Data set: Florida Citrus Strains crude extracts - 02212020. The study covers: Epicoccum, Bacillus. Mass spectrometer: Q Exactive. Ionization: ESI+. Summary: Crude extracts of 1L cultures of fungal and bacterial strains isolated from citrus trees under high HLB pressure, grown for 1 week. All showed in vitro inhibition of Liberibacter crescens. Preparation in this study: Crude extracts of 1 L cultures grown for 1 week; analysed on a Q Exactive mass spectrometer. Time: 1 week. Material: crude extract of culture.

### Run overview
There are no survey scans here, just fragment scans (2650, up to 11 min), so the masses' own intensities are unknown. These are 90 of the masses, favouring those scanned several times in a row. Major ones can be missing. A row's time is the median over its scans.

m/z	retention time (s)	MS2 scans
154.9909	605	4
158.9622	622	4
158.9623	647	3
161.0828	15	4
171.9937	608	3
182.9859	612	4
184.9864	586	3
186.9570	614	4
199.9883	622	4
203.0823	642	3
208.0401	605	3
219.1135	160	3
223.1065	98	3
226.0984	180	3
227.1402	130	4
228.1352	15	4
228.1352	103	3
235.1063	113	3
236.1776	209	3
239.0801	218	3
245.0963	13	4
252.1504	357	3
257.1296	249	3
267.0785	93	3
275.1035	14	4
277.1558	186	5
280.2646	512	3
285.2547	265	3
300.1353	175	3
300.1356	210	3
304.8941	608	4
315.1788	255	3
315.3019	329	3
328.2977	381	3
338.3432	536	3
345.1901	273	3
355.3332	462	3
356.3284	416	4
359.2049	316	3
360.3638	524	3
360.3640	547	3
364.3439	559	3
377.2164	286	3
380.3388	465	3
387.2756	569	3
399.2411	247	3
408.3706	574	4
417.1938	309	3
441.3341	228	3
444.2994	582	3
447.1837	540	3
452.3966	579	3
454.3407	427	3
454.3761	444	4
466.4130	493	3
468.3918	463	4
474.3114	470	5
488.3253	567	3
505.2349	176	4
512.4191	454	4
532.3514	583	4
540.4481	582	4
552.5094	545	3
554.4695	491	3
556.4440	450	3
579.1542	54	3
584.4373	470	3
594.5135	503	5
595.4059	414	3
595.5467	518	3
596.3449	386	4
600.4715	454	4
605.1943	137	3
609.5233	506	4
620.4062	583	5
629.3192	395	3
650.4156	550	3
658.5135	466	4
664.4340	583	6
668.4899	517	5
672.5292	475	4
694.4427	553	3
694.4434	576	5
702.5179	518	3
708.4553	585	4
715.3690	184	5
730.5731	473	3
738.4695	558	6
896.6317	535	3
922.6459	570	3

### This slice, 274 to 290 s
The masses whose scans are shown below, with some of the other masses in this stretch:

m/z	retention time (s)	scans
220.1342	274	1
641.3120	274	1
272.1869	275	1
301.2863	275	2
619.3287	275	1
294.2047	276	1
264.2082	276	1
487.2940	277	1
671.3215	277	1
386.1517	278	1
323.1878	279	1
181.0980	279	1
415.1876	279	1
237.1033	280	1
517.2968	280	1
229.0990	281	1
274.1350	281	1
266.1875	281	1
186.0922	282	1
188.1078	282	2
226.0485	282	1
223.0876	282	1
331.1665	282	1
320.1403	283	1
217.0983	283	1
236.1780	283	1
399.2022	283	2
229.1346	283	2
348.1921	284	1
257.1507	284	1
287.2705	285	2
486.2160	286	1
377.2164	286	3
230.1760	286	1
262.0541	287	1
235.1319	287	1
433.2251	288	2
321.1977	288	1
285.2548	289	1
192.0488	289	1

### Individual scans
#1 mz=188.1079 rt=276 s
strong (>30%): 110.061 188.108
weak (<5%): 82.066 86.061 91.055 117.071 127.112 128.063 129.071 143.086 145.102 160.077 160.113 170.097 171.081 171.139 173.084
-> Likely formula C12H13NO ([M+H]+, ion C12H14NO+). (p = 0.80).
Fragment ions: m/z 188.108 precursor | m/z 171.081 C12H11O+ | m/z 170.097 C12H12N+ | m/z 160.113 C11H14N+ | m/z 145.102 C11H13+ | m/z 143.086 C11H11+ | m/z 117.071 C9H9+ | m/z 110.061 C6H8NO+ | m/z 91.055 C7H7+ | m/z 86.061 C4H8NO+

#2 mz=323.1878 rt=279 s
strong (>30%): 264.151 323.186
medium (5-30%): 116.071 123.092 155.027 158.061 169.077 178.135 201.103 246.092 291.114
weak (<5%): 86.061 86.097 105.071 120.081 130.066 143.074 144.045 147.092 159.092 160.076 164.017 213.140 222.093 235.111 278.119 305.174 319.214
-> Formula candidates: C19H23N4O+, score 0.74. Top candidate: [M+H]+ of C19H22N4O. If C19H23N4O+: fragment formulas: 264.151 C17H18N3+, 222.093 C15H12NO+, 201.103 C12H13N2O+, 178.135 C10H16N3+, 169.077 C11H9N2+, 159.092 C10H11N2+, 158.061 C10H8NO+, 144.045 C9H6NO+, 130.066 C9H8N+, 123.092 C7H11N2+, 86.097 C5H12N+. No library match.

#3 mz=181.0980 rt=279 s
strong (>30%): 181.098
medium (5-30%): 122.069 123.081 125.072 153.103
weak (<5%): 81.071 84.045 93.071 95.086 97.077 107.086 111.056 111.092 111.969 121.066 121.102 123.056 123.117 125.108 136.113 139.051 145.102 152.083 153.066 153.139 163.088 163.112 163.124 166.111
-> Ion formula C9H13N2O2+; adduct and structure open. (p = 0.94).
Fragment ions: m/z 181.098 precursor | m/z 163.088 C9H11N2O+ | m/z 153.103 C8H13N2O+ | m/z 153.066 C7H9N2O2+ | m/z 139.051 C6H7N2O2+ | m/z 125.072 C6H9N2O+ | m/z 123.081 C8H11O+ | m/z 123.056 C6H7N2O+ | m/z 121.066 C8H9O+ | m/z 111.092 C6H11N2+ | m/z 111.056 C5H7N2O+ | m/z 107.086 C8H11+ | m/z 97.077 C5H9N2+ | m/z 95.086 C7H11+ | m/z 93.071 C7H9+ | m/z 84.045 C4H6NO+

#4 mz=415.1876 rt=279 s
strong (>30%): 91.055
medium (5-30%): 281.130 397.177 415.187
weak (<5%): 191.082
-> [M+H]+ of C22H26N2O6; a weak lead is Cc1cc2c(cc1C)n(CC(O)C(O)C(O)CO)c(=O)c(=O)n2Cc1ccccc1 or something close to it. (p = 0.51).
Ranked candidates for C22H26N2O6 [M+H]+: Cc1cc2c(cc1C)n(CC(O)C(O)C(O)CO)c(=O)c(=O)n2Cc1ccccc1, p=0.22 | other, p=0.78
Fragment ions: m/z 415.187 precursor | m/z 397.177 C22H25N2O5+ | m/z 281.130 C17H17N2O2+ | m/z 91.055 C7H7+

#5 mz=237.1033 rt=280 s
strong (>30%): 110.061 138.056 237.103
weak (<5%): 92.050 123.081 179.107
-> Tentative composition C15H13N2O+. (p = 0.64).
Ranked candidates for C15H12N2O [M+H]+: 1H-indol-3-yl-(5-methyl-2-pyridinyl)methanone, Cc1ccc(C(=O)c2c[nH]c3ccccc23)nc1, p=0.11 | other, p=0.89
Fragment ions: m/z 237.103 precursor | m/z 110.061 C6H8NO+

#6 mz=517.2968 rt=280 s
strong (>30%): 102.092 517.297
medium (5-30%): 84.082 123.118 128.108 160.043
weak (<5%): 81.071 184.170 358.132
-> Low-mass fragments fit 128.108 C7H14NO+, 123.118 C9H15+, 102.092 C5H12NO+, 84.082 C5H10N+. Formula candidates: C25H45N2O7S+, score 0.31. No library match.

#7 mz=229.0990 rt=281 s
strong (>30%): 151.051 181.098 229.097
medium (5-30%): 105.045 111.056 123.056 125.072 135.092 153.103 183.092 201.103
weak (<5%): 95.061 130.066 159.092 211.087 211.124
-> Neutral losses: C6H6 to 151.051. Formula candidates: C13H13N2O2+, score 0.76. If C13H13N2O2+: fragments: 211.087 C13H11N2O+, 201.103 C12H13N2O+, 183.092 C12H11N2+, 151.051 C7H7N2O2+, 125.072 C6H9N2O+, 123.056 C6H7N2O+, 111.056 C5H7N2O+, 105.045 C6H5N2+. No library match.

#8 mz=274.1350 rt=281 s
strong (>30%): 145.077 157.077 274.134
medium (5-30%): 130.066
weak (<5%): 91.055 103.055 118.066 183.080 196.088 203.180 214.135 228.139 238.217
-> Likely formula C18H15N3 ([M+H]+, ion C18H16N3+). (p = 0.92).
Fragment ions: m/z 274.134 precursor | m/z 157.077 C10H9N2+ | m/z 145.077 C9H9N2+ | m/z 130.066 C9H8N+ | m/z 118.066 C8H8N+

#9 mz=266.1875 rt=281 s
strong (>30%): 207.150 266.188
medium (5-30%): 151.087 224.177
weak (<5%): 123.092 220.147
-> Tentative composition C14H24N3O2+. (p = 0.64). Likely class: Diazines.
Ranked candidates for C14H23N3O2 [M+H]+: Streptopyrazinone C, CCC(C)c1ncc(CCCCNC(C)=O)[nH]c1=O, p=0.17 | Streptopyrazinone B, CC(=O)NCCCCc1cnc(CC(C)C)c(=O)[nH]1, p=0.16 | other, p=0.67
Fragment ions: m/z 266.188 precursor | m/z 224.177 C12H22N3O+ | m/z 207.150 C12H19N2O+ | m/z 151.087 C8H11N2O+

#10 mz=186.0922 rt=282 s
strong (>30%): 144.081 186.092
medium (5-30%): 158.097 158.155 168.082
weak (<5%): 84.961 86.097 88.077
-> Likely formula C12H11NO ([M+H]+, ion C12H12NO+). (p = 0.88).
Fragment ions: m/z 186.092 precursor | m/z 168.082 C12H10N+ | m/z 158.097 C11H12N+ | m/z 144.081 C10H10N+

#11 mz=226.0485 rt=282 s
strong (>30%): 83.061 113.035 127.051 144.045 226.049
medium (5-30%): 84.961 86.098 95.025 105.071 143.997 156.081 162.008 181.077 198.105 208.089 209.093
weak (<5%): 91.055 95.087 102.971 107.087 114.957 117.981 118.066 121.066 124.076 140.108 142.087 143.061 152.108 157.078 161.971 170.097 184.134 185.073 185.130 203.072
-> Low-mass fragments fit 142.087 C7H12NO2+, 127.051 C5H7N2O2+, 113.035 C4H5N2O2+, 95.025 C4H3N2O+, 83.061 C4H7N2+. No confident formula. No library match.

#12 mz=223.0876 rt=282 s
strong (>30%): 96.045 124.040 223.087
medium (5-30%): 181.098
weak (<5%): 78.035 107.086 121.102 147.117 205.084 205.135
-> Tentative composition C14H11N2O+. This ion alone may not settle the call.

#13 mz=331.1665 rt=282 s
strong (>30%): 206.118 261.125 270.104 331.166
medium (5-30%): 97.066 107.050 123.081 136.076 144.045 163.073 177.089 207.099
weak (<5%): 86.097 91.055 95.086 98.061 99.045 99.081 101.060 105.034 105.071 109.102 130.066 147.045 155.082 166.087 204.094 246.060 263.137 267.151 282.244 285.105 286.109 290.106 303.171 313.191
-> Tentative composition C18H23N2O4+. This spectrum alone may not be enough to confirm it. (p = 0.72).
Fragment ions: m/z 331.166 precursor | m/z 286.109 C16H16NO4+ | m/z 267.151 C17H19N2O+ | m/z 261.125 C14H17N2O3+ | m/z 206.118 C12H16NO2+ | m/z 166.087 C9H12NO2+ | m/z 155.082 C7H11N2O2+ | m/z 147.045 C9H7O2+ | m/z 144.045 C9H6NO+ | m/z 136.076 C8H10NO+ | m/z 130.066 C9H8N+ | m/z 123.081 C8H11O+ | m/z 107.050 C7H7O+ | m/z 105.071 C8H9+ | m/z 105.034 C7H5O+ | m/z 101.060 C5H9O2+ | m/z 99.081 C6H11O+ | m/z 99.045 C5H7O2+ | m/z 98.061 C5H8NO+ | m/z 97.066 C6H9O+ | m/z 95.086 C7H11+ | m/z 86.097 C5H12N+

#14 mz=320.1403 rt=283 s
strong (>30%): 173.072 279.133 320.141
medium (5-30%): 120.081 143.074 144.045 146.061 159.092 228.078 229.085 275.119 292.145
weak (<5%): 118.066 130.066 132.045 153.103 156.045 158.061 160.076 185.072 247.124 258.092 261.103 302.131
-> Ion formula C19H18N3O2+; adduct and structure open. (p = 0.94).
Fragment ions: m/z 320.141 precursor | m/z 292.145 C18H18N3O+ | m/z 275.119 C18H15N2O+ | m/z 228.078 C12H10N3O2+ | m/z 185.072 C11H9N2O+ | m/z 173.072 C10H9N2O+ | m/z 159.092 C10H11N2+ | m/z 146.061 C9H8NO+ | m/z 144.045 C9H6NO+ | m/z 132.045 C8H6NO+ | m/z 120.081 C8H10N+

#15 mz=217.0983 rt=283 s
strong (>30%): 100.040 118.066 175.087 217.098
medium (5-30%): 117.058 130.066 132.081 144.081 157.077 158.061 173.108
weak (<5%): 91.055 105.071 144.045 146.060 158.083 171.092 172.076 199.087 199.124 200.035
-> Ion formula C12H13N2O2+; adduct and structure open. (p = 1.00).
Fragment ions: m/z 217.098 precursor | m/z 199.087 C12H11N2O+ | m/z 175.087 C10H11N2O+ | m/z 173.108 C11H13N2+ | m/z 171.092 C11H11N2+ | m/z 158.061 C10H8NO+ | m/z 157.077 C10H9N2+ | m/z 144.081 C10H10N+ | m/z 144.045 C9H6NO+ | m/z 132.081 C9H10N+ | m/z 130.066 C9H8N+ | m/z 118.066 C8H8N+ | m/z 117.058 C8H7N+• | m/z 100.040 C4H6NO2+ | m/z 91.055 C7H7+

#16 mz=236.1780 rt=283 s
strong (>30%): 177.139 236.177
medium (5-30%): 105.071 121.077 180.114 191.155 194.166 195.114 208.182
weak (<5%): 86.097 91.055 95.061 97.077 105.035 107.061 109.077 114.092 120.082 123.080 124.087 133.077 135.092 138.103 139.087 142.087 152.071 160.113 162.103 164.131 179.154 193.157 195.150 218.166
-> Low-mass fragments fit 162.103 C9H12N3+, 138.103 C7H12N3+, 121.077 C7H9N2+, 120.082 C8H10N+, 114.092 C6H12NO+, 109.077 C6H9N2+, 105.071 C8H9+, 86.097 C5H12N+. No confident formula. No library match.

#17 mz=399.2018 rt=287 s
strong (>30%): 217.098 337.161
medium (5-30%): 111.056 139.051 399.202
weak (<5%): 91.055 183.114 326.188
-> Low-mass fragments fit 139.051 C6H7N2O2+, 111.056 C5H7N2O+. No confident formula. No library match.

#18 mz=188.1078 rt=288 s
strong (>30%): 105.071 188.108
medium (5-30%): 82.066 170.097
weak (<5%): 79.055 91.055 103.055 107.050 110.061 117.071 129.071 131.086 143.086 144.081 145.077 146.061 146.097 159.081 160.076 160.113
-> Ion formula C12H14NO+; adduct and structure open. (p = 0.95).
Ranked candidates for C12H13NO [M+H]+: 4-oxo-5-phenylhexanenitrile, CC(C(=O)CCC#N)c1ccccc1, p=0.16 | other, p=0.84
Fragment ions: m/z 188.108 precursor | m/z 170.097 C12H12N+ | m/z 160.113 C11H14N+ | m/z 160.076 C10H10NO+ | m/z 143.086 C11H11+ | m/z 129.071 C10H9+ | m/z 117.071 C9H9+ | m/z 107.050 C7H7O+ | m/z 105.071 C8H9+ | m/z 91.055 C7H7+ | m/z 82.066 C5H8N+ | m/z 79.055 C6H7+

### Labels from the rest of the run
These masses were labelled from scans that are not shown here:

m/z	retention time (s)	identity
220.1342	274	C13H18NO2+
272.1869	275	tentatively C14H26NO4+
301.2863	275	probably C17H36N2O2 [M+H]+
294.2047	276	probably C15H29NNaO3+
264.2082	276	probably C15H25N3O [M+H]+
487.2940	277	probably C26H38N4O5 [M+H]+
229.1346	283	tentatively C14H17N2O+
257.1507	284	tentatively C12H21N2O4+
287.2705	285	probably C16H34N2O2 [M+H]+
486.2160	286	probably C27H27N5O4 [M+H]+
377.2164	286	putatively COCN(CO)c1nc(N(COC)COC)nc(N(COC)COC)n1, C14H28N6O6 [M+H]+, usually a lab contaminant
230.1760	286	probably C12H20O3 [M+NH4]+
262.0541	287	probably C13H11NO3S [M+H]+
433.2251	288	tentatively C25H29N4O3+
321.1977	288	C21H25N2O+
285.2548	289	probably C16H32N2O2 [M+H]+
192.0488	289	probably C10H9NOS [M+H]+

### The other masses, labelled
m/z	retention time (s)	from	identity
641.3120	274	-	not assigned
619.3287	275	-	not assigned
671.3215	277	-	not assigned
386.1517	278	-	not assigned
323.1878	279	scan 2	not assigned
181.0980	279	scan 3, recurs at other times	C9H13N2O2+ (perhaps background, or a peak's tail)
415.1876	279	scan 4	tentatively Cc1cc2c(cc1C)n(CC(O)C(O)C(O)CO)c(=O)c(=O)n2Cc1ccccc1 or an isomer, C22H26N2O6 [M+H]+
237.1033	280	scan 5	tentatively C15H13N2O+
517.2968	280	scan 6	not assigned
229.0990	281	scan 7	not assigned
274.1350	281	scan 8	probably C18H15N3 [M+H]+
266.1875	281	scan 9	tentatively C14H24N3O2+
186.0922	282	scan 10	probably C12H11NO [M+H]+
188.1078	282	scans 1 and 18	probably C12H13NO [M+H]+
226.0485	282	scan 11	not assigned
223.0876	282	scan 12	tentatively C14H11N2O+
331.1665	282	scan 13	tentatively C18H23N2O4+
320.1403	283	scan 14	C19H18N3O2+
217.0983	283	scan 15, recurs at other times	C12H13N2O2+ (perhaps background, or a peak's tail)
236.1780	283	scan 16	not assigned
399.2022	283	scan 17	not assigned
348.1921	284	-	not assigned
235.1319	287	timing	probably [M+Na]+ of the molecule that gives 230.1760 (C12H20O3)

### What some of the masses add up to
- At 286 s, 2 masses probably come from one molecule, C12H20O3: 230.1760 [M+NH4]+ and 235.1319 [M+Na]+.